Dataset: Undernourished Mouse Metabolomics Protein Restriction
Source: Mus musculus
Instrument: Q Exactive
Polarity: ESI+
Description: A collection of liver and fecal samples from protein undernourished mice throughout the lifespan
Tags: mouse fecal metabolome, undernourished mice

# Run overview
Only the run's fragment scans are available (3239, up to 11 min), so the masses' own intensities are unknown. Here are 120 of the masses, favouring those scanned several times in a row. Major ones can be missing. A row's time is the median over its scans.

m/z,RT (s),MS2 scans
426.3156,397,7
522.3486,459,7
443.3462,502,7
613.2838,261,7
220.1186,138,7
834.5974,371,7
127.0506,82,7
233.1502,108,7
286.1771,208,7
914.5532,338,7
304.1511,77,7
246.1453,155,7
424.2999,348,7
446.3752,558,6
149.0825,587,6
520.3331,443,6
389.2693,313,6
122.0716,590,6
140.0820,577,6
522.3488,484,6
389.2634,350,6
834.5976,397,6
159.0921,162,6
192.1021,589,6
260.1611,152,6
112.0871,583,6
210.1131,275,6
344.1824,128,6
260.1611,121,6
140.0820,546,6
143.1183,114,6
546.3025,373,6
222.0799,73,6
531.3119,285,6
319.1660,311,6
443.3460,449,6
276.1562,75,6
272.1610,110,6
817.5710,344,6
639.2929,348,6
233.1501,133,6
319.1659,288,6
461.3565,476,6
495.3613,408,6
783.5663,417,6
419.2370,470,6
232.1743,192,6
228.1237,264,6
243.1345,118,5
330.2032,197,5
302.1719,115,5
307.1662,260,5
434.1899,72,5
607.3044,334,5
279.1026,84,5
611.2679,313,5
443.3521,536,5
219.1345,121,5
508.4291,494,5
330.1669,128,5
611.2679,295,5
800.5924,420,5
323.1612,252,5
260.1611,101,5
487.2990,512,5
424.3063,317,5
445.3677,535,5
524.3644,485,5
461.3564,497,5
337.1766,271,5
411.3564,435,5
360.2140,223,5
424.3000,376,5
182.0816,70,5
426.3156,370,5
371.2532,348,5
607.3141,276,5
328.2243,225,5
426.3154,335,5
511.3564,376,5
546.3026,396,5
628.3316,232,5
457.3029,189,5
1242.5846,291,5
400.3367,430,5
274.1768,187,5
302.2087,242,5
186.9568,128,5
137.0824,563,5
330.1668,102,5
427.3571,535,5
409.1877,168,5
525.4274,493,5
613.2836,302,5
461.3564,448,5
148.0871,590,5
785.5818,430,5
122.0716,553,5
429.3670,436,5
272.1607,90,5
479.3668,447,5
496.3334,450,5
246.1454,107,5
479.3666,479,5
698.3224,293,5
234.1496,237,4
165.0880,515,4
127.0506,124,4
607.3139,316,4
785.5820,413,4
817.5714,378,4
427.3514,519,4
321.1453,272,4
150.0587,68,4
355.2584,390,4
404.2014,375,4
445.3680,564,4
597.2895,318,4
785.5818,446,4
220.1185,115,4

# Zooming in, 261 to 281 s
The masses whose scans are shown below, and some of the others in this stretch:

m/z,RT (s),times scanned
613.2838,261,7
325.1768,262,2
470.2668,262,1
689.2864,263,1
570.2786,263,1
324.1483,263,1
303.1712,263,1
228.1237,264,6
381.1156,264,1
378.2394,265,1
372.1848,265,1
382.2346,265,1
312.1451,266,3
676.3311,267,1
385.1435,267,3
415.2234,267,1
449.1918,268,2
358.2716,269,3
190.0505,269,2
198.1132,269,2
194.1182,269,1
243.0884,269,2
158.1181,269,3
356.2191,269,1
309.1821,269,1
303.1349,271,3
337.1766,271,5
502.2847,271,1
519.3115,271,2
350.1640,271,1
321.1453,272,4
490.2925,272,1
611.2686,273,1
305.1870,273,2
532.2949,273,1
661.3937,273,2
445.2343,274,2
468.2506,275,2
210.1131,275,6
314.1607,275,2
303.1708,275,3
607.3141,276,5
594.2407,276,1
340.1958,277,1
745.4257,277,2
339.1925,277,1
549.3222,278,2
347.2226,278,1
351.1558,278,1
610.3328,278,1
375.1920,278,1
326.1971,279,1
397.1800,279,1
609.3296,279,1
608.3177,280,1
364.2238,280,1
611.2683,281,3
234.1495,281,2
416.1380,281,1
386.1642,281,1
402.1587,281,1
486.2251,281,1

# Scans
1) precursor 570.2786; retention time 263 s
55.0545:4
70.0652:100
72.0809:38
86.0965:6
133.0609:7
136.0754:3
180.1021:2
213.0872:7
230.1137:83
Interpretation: Ion formula probably C24H44NO14+. A better scan would help confirm this.

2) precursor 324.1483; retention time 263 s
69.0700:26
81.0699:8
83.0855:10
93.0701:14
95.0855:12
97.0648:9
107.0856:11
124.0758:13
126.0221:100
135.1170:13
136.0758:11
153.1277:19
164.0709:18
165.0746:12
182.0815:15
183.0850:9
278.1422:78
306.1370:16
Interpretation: C13H26NO6S+; most likely C13H25NO6S as [M+H]+. No structure assigned.
Annotated peaks: 306.1370 C13H24NO5S+ (H2O lost); 278.1422 C12H24NO4S+ (CH2O2 lost); 183.0850 C10H15OS+; 164.0709 C9H10NO2+; 153.1277 C10H17O+ (C3H9NO5S lost); 136.0758 C8H10NO+; 135.1170 C10H15+; 126.0221 C2H8NO3S+ (C11H18O3 lost); 124.0758 C7H10NO+; 107.0856 C8H11+; 97.0648 C6H9O+; 95.0855 C7H11+; 93.0701 C7H9+; 83.0855 C6H11+; 81.0699 C6H9+; 69.0700 C5H9+
Possible structures for C13H25NO6S [M+H]+ (probability): 0.14 O=C(O)CCCCCCCCCC(=O)NCCS(=O)(=O)O (in silico); 0.86 other

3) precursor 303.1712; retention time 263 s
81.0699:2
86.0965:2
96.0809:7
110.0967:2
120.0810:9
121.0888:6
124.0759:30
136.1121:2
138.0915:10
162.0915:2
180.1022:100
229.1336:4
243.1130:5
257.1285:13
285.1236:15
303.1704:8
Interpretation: Ion formula probably C17H23N2O3+.
Annotated peaks: 303.1704 C17H23N2O3+ precursor; 257.1285 C15H17N2O2+ (C2H6O lost); 243.1130 C14H15N2O2+ (C3H8O lost); 229.1336 C14H17N2O+ (C3H6O2 lost); 180.1022 C10H14NO2+ (C7H9NO lost); 138.0915 C8H12NO+ (C9H11NO2 lost); 124.0759 C7H10NO+ (C10H13NO2 lost); 120.0810 C8H10N+ (C9H13NO3 lost); 96.0809 C6H10N+

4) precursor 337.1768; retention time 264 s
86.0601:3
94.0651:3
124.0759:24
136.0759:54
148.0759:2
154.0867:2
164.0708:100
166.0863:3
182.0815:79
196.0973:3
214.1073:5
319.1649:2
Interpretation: C17H25N2O5+; most likely C17H24N2O5 as [M+H]+. No structure assigned. A better scan would help confirm this.
Annotated peaks: 214.1073 C10H16NO4+ (C7H9NO lost); 182.0815 C9H12NO3+ (C8H13NO2 lost); 164.0708 C9H10NO2+ (C8H15NO3 lost); 136.0759 C8H10NO+; 124.0759 C7H10NO+

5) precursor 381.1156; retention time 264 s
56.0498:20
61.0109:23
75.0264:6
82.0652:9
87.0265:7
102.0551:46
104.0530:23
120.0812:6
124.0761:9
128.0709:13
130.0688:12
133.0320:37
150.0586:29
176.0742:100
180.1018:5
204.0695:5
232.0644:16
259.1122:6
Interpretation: C14H25N2O6S2+; most likely C14H24N2O6S2 as [M+H]+. No structure assigned.
Annotated peaks: 259.1122 C11H19N2O3S+ (C3H6O3S lost); 232.0644 C9H14NO4S+ (C5H11NO2S lost); 204.0695 C8H14NO3S+ (C6H11NO3S lost); 180.1018 C10H14NO2+; 176.0742 C7H14NO2S+; 150.0586 C5H12NO2S+; 133.0320 C5H9O2S+; 130.0688 C6H12NS+; 128.0709 C6H10NO2+; 124.0761 C7H10NO+; 120.0812 C8H10N+; 104.0530 C4H10NS+; 102.0551 C4H8NO2+; 87.0265 C4H7S+; 82.0652 C5H8N+; 75.0264 C3H7S+; 61.0109 C2H5S+; 56.0498 C3H6N+
Possible structures for C14H24N2O6S2 [M+H]+ (probability): 0.11 CSCCC(NC(=O)C(CCSC)NC(=O)C(=O)C(C)O)C(=O)O (in silico); 0.89 other

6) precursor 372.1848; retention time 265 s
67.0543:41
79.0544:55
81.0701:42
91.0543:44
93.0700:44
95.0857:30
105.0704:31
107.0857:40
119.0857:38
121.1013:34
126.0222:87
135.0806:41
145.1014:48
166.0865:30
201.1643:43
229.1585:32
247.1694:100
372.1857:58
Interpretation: Tentatively the lipid FA 16:4;O amide of taurine (C18H29NO5S, [M+H]+).
Annotated peaks: 372.1857 C18H30NO5S+ precursor; 247.1694 C16H23O2+ (C2H7NO3S lost); 229.1585 C16H21O+; 201.1643 C15H21+ (C3H9NO5S lost); 166.0865 C9H12NO2+; 145.1014 C11H13+; 135.0806 C9H11O+; 126.0222 C2H8NO3S+; 121.1013 C9H13+; 119.0857 C9H11+; 107.0857 C8H11+; 105.0704 C8H9+; 95.0857 C7H11+; 93.0700 C7H9+; 91.0543 C7H7+; 81.0701 C6H9+; 79.0544 C6H7+; 67.0543 C5H7+

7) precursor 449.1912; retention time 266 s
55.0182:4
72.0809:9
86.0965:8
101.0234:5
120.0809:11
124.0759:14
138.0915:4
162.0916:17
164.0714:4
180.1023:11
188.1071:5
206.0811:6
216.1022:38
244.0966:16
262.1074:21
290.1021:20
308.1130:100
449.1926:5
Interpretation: Low-mass fragments fit 124.0759 C7H10NO+, 120.0809 C8H10N+, 86.0965 C5H12N+, 72.0809 C4H10N+.

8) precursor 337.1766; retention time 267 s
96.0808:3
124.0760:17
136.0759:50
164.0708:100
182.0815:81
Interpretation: Ion formula probably C17H25N2O5+. This ion alone may not settle the call.
Annotated peaks: 182.0815 C9H12NO3+ (C8H13NO2 lost); 164.0708 C9H10NO2+ (C8H15NO3 lost); 136.0759 C8H10NO+; 124.0760 C7H10NO+

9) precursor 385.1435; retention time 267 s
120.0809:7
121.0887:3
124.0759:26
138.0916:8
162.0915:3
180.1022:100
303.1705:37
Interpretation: Formula candidates: C17H25N2O6S+, score 0.75. Top candidate: [M+H]+ of C17H24N2O6S. If C17H25N2O6S+: assigned ions: 303.1705 C17H23N2O3+, 180.1022 C10H14NO2+, 138.0916 C8H12NO+, 124.0759 C7H10NO+, 120.0809 C8H10N+.

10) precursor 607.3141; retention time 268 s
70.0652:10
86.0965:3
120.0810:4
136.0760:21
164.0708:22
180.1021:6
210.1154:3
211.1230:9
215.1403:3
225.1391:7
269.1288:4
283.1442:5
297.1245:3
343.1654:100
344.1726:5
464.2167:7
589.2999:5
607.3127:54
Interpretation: C33H43N4O7+; most likely C33H42N4O7 as [M+H]+. No structure assigned.
Annotated peaks: 607.3127 C33H43N4O7+ precursor; 343.1654 C19H23N2O4+; 283.1442 C17H19N2O2+; 269.1288 C16H17N2O2+; 225.1391 C15H17N2+; 211.1230 C14H15N2+; 180.1021 C10H14NO2+; 164.0708 C9H10NO2+; 136.0760 C8H10NO+; 70.0652 C4H8N+

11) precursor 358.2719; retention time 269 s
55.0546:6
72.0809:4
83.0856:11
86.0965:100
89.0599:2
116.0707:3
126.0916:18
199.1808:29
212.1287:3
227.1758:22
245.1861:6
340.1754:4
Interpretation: C18H36N3O4+; most likely C18H35N3O4 as [M+H]+. No structure assigned.
Annotated peaks: 245.1861 C12H25N2O3+ (C6H11NO lost); 227.1758 C12H23N2O2+ (C6H13NO2 lost); 199.1808 C11H23N2O+ (C7H13NO3 lost); 126.0916 C7H12NO+; 86.0965 C5H12N+; 83.0856 C6H11+; 55.0546 C4H7+
Possible structures for C18H35N3O4 [M+H]+ (probability): 0.15 Leu-leu-leu, CC(C)CC(N)C(=O)NC(CC(C)C)C(=O)NC(CC(C)C)C(=O)O; 0.04 Ile-Ile-Ile, CCC(C)C(N)C(=O)NC(C(=O)NC(C(=O)O)C(C)CC)C(C)CC; 0.81 other

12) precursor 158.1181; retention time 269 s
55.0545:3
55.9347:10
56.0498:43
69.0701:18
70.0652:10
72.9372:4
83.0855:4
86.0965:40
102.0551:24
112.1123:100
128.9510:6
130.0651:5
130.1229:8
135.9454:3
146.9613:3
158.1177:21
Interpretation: C8H16NO2+; most likely C8H15NO2 as [M+H]+. No structure assigned.
Annotated peaks: 158.1177 C8H16NO2+ precursor; 130.1229 C7H16NO+ (CO lost); 112.1123 C7H14N+ (CH2O2 lost); 102.0551 C4H8NO2+ (C4H8 lost); 86.0965 C5H12N+ (C3H4O2 lost); 70.0652 C4H8N+ (C4H8O2 lost); 69.0701 C5H9+ (C3H7NO2 lost); 56.0498 C3H6N+ (C5H10O2 lost)
Possible structures for C8H15NO2 [M+H]+ (probability): 0.13 2-(ethenylamino)-4-methylpentanoic acid, C=CNC(CC(C)C)C(=O)O; 0.04 2-methyl-4-(2-methylpropyl)-1,3-oxazolidin-5-one, CC(C)CC1NC(C)OC1=O; 0.83 other

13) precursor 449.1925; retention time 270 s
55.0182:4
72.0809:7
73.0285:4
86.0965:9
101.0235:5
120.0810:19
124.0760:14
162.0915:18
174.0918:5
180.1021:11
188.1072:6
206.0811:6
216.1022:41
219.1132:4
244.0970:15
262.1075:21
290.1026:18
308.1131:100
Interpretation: Formula candidates: C22H29N2O8+, score 0.64. Top candidate: [M+H]+ of C22H28N2O8. If C22H29N2O8+: assigned ions: 308.1131 C15H18NO6+, 290.1026 C15H16NO5+, 262.1075 C14H16NO4+, 244.0970 C14H14NO3+, 219.1132 C12H15N2O2+, 216.1022 C13H14NO2+, 206.0811 C11H12NO3+, 188.1072 C12H14NO+, 180.1021 C10H14NO2+, 174.0918 C11H12NO+, 162.0915 C10H12NO+, 124.0760 C7H10NO+, 120.0810 C8H10N+, 101.0235 C4H5O3+, 86.0965 C5H12N+, 73.0285 C3H5O2+, 72.0809 C4H10N+, 55.0182 C3H3O+.

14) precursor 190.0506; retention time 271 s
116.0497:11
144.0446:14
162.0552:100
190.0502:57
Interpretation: [M+H]+ of C10H7NO3, probably Kynurenic acid, O=C(O)c1cc(=O)c2ccccc2[nH]1. Likely class: Quinolines and derivatives.
Annotated peaks: 190.0502 C10H8NO3+ precursor; 162.0552 C9H8NO2+ (CO lost); 144.0446 C9H6NO+ (CH2O2 lost); 116.0497 C8H6N+ (C2H2O3 lost)
Possible structures for C10H7NO3 [M+H]+ (probability): 0.79 Kynurenic acid, O=C(O)c1cc(=O)c2ccccc2[nH]1; 0.05 8-hydroxy-2-quinolinecarboxylic acid, O=C(O)c1ccc2cccc(O)c2n1; 0.16 other

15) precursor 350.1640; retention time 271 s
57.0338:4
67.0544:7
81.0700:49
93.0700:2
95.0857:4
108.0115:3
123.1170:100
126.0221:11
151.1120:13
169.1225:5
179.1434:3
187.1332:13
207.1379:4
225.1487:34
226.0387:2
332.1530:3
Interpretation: Formula candidates: C15H28NO6S+, score 0.84; C17H25N3O3P+, score 0.16. Top candidate: [M+H]+ of C15H27NO6S. If C15H28NO6S+: peaks explained: 225.1487 C13H21O3+, 207.1379 C13H19O2+, 187.1332 C10H19O3+, 169.1225 C10H17O2+, 151.1120 C10H15O+, 126.0221 C2H8NO3S+, 123.1170 C9H15+, 81.0700 C6H9+, 67.0544 C5H7+, 57.0338 C3H5O+.

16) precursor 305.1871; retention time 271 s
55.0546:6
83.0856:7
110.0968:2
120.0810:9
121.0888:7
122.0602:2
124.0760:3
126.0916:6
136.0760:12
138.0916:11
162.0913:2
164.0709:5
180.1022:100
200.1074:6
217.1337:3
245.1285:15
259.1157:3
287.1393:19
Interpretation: Ion formula probably C17H25N2O3+. Possibly formed in the source.
Annotated peaks: 245.1285 C14H17N2O2+ (C3H8O lost); 200.1074 C13H14NO+ (C4H11NO2 lost); 180.1022 C10H14NO2+ (C7H11NO lost); 164.0709 C9H10NO2+ (C8H15NO lost); 138.0916 C8H12NO+ (C9H13NO2 lost); 136.0760 C8H10NO+ (C9H15NO2 lost); 126.0916 C7H12NO+ (C10H13NO2 lost); 120.0810 C8H10N+ (C9H15NO3 lost); 83.0856 C6H11+; 55.0546 C4H7+

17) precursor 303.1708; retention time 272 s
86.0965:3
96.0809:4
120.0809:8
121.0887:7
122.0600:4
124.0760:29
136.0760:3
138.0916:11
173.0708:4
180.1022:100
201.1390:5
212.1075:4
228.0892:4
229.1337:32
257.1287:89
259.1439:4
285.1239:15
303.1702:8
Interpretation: Ion formula probably C17H23N2O3+. Possibly formed in the source.
Annotated peaks: 303.1702 C17H23N2O3+ precursor; 257.1287 C15H17N2O2+ (C2H6O lost); 229.1337 C14H17N2O+ (C3H6O2 lost); 212.1075 C14H14NO+ (C3H9NO2 lost); 201.1390 C13H17N2+ (C4H6O3 lost); 180.1022 C10H14NO2+ (C7H9NO lost); 138.0916 C8H12NO+ (C9H11NO2 lost); 124.0760 C7H10NO+ (C10H13NO2 lost); 122.0600 C7H8NO+ (C10H15NO2 lost); 120.0809 C8H10N+ (C9H13NO3 lost); 96.0809 C6H10N+

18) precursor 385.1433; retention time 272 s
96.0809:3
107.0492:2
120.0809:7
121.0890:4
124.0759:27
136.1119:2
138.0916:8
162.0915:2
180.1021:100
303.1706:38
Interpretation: Formula candidates: C17H25N2O6S+, score 0.71. Top candidate: [M+H]+ of C17H24N2O6S. If C17H25N2O6S+: assigned product ions: 303.1706 C17H23N2O3+, 180.1021 C10H14NO2+, 138.0916 C8H12NO+, 124.0759 C7H10NO+, 120.0809 C8H10N+.

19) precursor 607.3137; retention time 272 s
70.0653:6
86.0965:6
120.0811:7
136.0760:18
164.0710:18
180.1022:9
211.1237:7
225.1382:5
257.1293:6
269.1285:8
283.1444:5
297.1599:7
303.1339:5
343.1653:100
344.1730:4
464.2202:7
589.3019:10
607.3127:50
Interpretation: C33H43N4O7+; most likely C33H42N4O7 as [M+H]+. No structure assigned. Likely class: Tetrapyrroles and derivatives.
Annotated peaks: 607.3127 C33H43N4O7+ precursor; 589.3019 C33H41N4O6+ (H2O lost); 343.1653 C19H23N2O4+; 303.1339 C16H19N2O4+; 297.1599 C18H21N2O2+; 283.1444 C17H19N2O2+; 269.1285 C16H17N2O2+; 257.1293 C15H17N2O2+; 225.1382 C15H17N2+; 211.1237 C14H15N2+; 180.1022 C10H14NO2+; 164.0710 C9H10NO2+; 136.0760 C8H10NO+; 120.0811 C8H10N+; 86.0965 C5H12N+; 70.0653 C4H8N+

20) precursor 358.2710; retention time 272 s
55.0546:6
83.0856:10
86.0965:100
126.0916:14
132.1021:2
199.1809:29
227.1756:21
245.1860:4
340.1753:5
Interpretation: C18H36N3O4+; most likely C18H35N3O4 as [M+H]+. No structure assigned.
Annotated peaks: 245.1860 C12H25N2O3+ (C6H11NO lost); 227.1756 C12H23N2O2+ (C6H13NO2 lost); 199.1809 C11H23N2O+ (C7H13NO3 lost); 126.0916 C7H12NO+; 86.0965 C5H12N+; 83.0856 C6H11+; 55.0546 C4H7+
Possible structures for C18H35N3O4 [M+H]+ (probability): 0.15 Leu-leu-leu, CC(C)CC(N)C(=O)NC(CC(C)C)C(=O)NC(CC(C)C)C(=O)O; 0.04 Ile-Ile-Ile, CCC(C)C(N)C(=O)NC(C(=O)NC(C(=O)O)C(C)CC)C(C)CC; 0.81 other

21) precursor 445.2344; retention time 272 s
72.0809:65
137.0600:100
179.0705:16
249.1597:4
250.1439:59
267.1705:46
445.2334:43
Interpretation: [M+H]+ of C24H32N2O6; best candidate, uncertain: JBIR-94, COc1cc(CCC(=O)NCCCCNC(=O)CCc2ccc(O)c(OC)c2)ccc1O. Likely class: Phenols.
Annotated peaks: 445.2334 C24H33N2O6+ precursor; 267.1705 C14H23N2O3+ (C10H10O3 lost); 250.1439 C14H20NO3+ (C10H13NO3 lost); 179.0705 C10H11O3+; 137.0600 C8H9O2+; 72.0809 C4H10N+
Possible structures for C24H32N2O6 [M+H]+ (probability): 0.69 JBIR-94, COc1cc(CCC(=O)NCCCCNC(=O)CCc2ccc(O)c(OC)c2)ccc1O; 0.31 other

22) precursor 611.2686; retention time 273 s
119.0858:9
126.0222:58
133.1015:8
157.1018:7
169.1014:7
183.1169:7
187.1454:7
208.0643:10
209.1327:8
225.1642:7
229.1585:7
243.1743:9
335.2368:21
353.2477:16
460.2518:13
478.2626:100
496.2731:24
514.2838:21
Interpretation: C26H47N2O10S2+; most likely C26H43NO10S2 as [M+NH4]+. No structure assigned.

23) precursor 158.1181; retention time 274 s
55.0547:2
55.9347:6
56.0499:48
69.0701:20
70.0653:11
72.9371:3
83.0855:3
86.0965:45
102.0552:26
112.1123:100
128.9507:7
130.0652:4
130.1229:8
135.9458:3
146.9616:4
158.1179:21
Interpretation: C8H16NO2+; most likely C8H15NO2 as [M+H]+. No structure assigned.
Annotated peaks: 158.1179 C8H16NO2+ precursor; 130.1229 C7H16NO+ (CO lost); 112.1123 C7H14N+ (CH2O2 lost); 102.0552 C4H8NO2+ (C4H8 lost); 86.0965 C5H12N+ (C3H4O2 lost); 70.0653 C4H8N+ (C4H8O2 lost); 69.0701 C5H9+ (C3H7NO2 lost); 56.0499 C3H6N+ (C5H10O2 lost)
Possible structures for C8H15NO2 [M+H]+ (probability): 0.13 2-(ethenylamino)-4-methylpentanoic acid, C=CNC(CC(C)C)C(=O)O; 0.04 2-methyl-4-(2-methylpropyl)-1,3-oxazolidin-5-one, CC(C)CC1NC(C)OC1=O; 0.83 other

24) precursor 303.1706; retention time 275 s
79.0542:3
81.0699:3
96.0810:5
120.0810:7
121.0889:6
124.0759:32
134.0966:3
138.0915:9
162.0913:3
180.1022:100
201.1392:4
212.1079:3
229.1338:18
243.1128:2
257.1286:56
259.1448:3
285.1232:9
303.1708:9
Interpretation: Ion formula probably C17H23N2O3+. Possibly formed in the source.
Annotated peaks: 303.1708 C17H23N2O3+ precursor; 257.1286 C15H17N2O2+ (C2H6O lost); 229.1338 C14H17N2O+ (C3H6O2 lost); 180.1022 C10H14NO2+ (C7H9NO lost); 138.0915 C8H12NO+ (C9H11NO2 lost); 124.0759 C7H10NO+ (C10H13NO2 lost); 120.0810 C8H10N+ (C9H13NO3 lost); 96.0810 C6H10N+

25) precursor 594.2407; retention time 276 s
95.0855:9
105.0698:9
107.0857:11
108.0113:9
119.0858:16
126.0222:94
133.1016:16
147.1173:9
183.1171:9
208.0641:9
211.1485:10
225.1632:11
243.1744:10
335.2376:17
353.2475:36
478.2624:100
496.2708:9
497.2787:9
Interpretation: Comes out with scan 22, and the two masses fit one molecule, C26H43NO10S2, as [M+NH4]+ there and [M+H]+ here. The ion is then C26H44NO10S2+.
Annotated peaks: 353.2475 C24H33O2+; 335.2376 C24H31O+; 243.1744 C17H23O+; 225.1632 C17H21+; 211.1485 C16H19+; 208.0641 C7H14NO4S+; 183.1171 C14H15+; 147.1173 C11H15+; 133.1016 C10H13+; 126.0222 C2H8NO3S+; 119.0858 C9H11+; 108.0113 C2H6NO2S+; 107.0857 C8H11+; 105.0698 C8H9+; 95.0855 C7H11+
Possible structures for C26H43NO10S2 [M+H]+ (probability): 0.08 CC(CCC(=O)NCCS(=O)(=O)O)C1CCC2C3C(OS(=O)(=O)O)CC4CC(=O)CCC4(C)C3CC(O)C12C (in silico); 0.07 CC(CCC(=O)NCCS(=O)(=O)O)C1CCC2C3C(O)C=C4CC(OS(=O)(=O)O)CCC4(C)C3CC(O)C12C; 0.06 CC(CCC(=O)NCCS(=O)(=O)O)C1CCC2C3C(O)CC4CC(=O)CCC4(C)C3CC(OS(=O)(=O)O)C12C (in silico); 0.79 other

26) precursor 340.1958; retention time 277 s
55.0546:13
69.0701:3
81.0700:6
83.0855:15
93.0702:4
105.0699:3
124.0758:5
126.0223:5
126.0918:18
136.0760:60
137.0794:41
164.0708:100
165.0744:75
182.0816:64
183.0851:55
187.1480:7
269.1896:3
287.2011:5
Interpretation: Low-mass fragments fit 136.0760 C8H10NO+, 126.0918 C7H12NO+, 124.0758 C7H10NO+, 83.0855 C6H11+, 81.0700 C6H9+, 55.0546 C4H7+.

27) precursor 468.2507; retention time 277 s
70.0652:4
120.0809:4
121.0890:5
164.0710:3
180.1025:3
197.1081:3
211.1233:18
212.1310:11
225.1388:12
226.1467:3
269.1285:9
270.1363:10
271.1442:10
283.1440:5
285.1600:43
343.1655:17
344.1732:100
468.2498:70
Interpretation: Formula candidates: C26H34N3O5+, score 0.71. Top candidate: [M+H]+ of C26H33N3O5. If C26H34N3O5+: assigned ions: 343.1655 C19H23N2O4+, 285.1600 C17H21N2O2+, 283.1440 C17H19N2O2+, 271.1442 C16H19N2O2+, 269.1285 C16H17N2O2+, 225.1388 C15H17N2+, 211.1233 C14H15N2+.

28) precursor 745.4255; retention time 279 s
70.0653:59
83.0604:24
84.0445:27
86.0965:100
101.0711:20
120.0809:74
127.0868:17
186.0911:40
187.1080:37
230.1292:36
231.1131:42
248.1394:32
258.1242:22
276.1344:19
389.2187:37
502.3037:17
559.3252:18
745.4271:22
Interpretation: C36H57N8O9+; most likely C36H56N8O9 as [M+H]+. No structure assigned.
Annotated peaks: 745.4271 C36H57N8O9+ precursor; 276.1344 C14H18N3O3+; 258.1242 C14H16N3O2+; 248.1394 C13H18N3O2+; 231.1131 C13H15N2O2+; 230.1292 C13H16N3O+; 187.1080 C8H15N2O3+; 186.0911 C12H12NO+; 127.0868 C6H11N2O+; 120.0809 C8H10N+; 101.0711 C4H9N2O+; 86.0965 C5H12N+; 84.0445 C4H6NO+; 83.0604 C4H7N2+; 70.0653 C4H8N+

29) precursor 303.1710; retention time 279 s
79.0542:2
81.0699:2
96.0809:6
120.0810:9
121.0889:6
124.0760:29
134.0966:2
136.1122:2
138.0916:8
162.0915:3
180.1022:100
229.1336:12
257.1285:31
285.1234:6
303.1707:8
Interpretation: Ion formula probably C17H23N2O3+. Possibly formed in the source.
Annotated peaks: 303.1707 C17H23N2O3+ precursor; 257.1285 C15H17N2O2+ (C2H6O lost); 229.1336 C14H17N2O+ (C3H6O2 lost); 180.1022 C10H14NO2+ (C7H9NO lost); 138.0916 C8H12NO+ (C9H11NO2 lost); 124.0760 C7H10NO+ (C10H13NO2 lost); 120.0810 C8H10N+ (C9H13NO3 lost); 96.0809 C6H10N+

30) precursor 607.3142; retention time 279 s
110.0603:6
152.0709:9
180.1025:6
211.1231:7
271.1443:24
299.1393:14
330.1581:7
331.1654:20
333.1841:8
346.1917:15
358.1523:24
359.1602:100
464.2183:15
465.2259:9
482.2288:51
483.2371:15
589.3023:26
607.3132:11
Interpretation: C33H43N4O7+; most likely C33H42N4O7 as [M+H]+. No structure assigned.
Annotated peaks: 607.3132 C33H43N4O7+ precursor; 589.3023 C33H41N4O6+ (H2O lost); 482.2288 C26H32N3O6+ (C7H11NO lost); 464.2183 C26H30N3O5+ (C7H13NO2 lost); 359.1602 C19H23N2O5+; 358.1523 C19H22N2O5+•; 346.1917 C22H24N3O+; 331.1654 C18H23N2O4+; 299.1393 C17H19N2O3+; 271.1443 C16H19N2O2+; 211.1231 C14H15N2+; 180.1025 C10H14NO2+; 152.0709 C8H10NO2+; 110.0603 C6H8NO+

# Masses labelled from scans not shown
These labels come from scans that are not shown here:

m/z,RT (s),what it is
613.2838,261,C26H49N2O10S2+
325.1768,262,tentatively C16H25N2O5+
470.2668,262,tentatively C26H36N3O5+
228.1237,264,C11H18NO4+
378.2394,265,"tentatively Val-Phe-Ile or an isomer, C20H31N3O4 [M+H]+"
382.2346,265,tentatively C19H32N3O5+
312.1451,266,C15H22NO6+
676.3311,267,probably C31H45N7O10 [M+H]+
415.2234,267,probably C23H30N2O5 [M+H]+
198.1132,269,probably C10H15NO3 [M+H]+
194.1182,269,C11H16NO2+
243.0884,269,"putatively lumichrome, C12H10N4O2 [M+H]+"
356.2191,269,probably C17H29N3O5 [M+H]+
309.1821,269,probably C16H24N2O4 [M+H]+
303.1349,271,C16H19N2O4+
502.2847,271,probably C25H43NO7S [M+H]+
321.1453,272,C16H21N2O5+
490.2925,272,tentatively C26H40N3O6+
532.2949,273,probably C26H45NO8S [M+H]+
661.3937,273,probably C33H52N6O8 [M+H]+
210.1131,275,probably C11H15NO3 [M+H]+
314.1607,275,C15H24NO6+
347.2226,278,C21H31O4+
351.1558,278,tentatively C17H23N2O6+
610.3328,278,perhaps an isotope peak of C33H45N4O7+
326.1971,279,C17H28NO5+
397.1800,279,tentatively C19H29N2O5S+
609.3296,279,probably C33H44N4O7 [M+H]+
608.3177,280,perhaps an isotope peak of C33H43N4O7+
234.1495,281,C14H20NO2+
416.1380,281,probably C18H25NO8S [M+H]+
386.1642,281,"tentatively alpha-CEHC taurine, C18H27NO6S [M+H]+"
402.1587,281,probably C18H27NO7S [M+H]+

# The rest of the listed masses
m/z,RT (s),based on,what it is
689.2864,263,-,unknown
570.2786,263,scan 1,tentatively C24H44NO14+
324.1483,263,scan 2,probably C13H25NO6S [M+H]+
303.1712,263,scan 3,tentatively C17H23N2O3+
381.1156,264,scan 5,probably C14H24N2O6S2 [M+H]+
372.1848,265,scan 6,"tentatively FA 16:4;O amide of taurine, C18H29NO5S [M+H]+"
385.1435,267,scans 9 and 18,unknown
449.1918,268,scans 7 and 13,unknown
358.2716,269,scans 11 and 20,probably C18H35N3O4 [M+H]+
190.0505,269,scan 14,"likely Kynurenic acid, C10H7NO3 [M+H]+"
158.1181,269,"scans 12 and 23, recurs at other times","probably C8H15NO2 [M+H]+ (perhaps background, or a peak's tail)"
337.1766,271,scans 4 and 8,probably C17H24N2O5 [M+H]+
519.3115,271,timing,probably [M+NH4]+ of the molecule that gives 502.2847 (C25H43NO7S)
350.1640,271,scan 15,unknown
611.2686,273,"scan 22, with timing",probably [M+NH4]+ of the molecule that gives 594.2407 (C26H43NO10S2)
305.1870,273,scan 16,tentatively C17H25N2O3+
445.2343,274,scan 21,"tentatively JBIR-94, C24H32N2O6 [M+H]+"
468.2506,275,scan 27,unknown
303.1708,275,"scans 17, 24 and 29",tentatively C17H23N2O3+
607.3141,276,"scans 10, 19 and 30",probably C33H42N4O7 [M+H]+
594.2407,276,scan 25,probably C26H43NO10S2 [M+H]+
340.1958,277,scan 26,unknown
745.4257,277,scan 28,probably C36H56N8O9 [M+H]+
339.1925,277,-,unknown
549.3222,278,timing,probably [M+NH4]+ of the molecule that gives 532.2949 (C26H45NO8S)
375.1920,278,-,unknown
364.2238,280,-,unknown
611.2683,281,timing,probably [M+NH4]+ of the molecule that gives 594.2407 (C26H43NO10S2)
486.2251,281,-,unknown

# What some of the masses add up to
- At 271 s, 2 masses probably come from one molecule, C25H43NO7S: 502.2847 [M+H]+ and 519.3115 [M+NH4]+.
- At 273 s, 2 masses probably come from one molecule, C26H45NO8S: 532.2949 [M+H]+ and 549.3222 [M+NH4]+.
- At 276 s, 3 masses probably come from one molecule, C26H43NO10S2: 594.2407 [M+H]+, 611.2683 [M+NH4]+ and 611.2686 [M+NH4]+.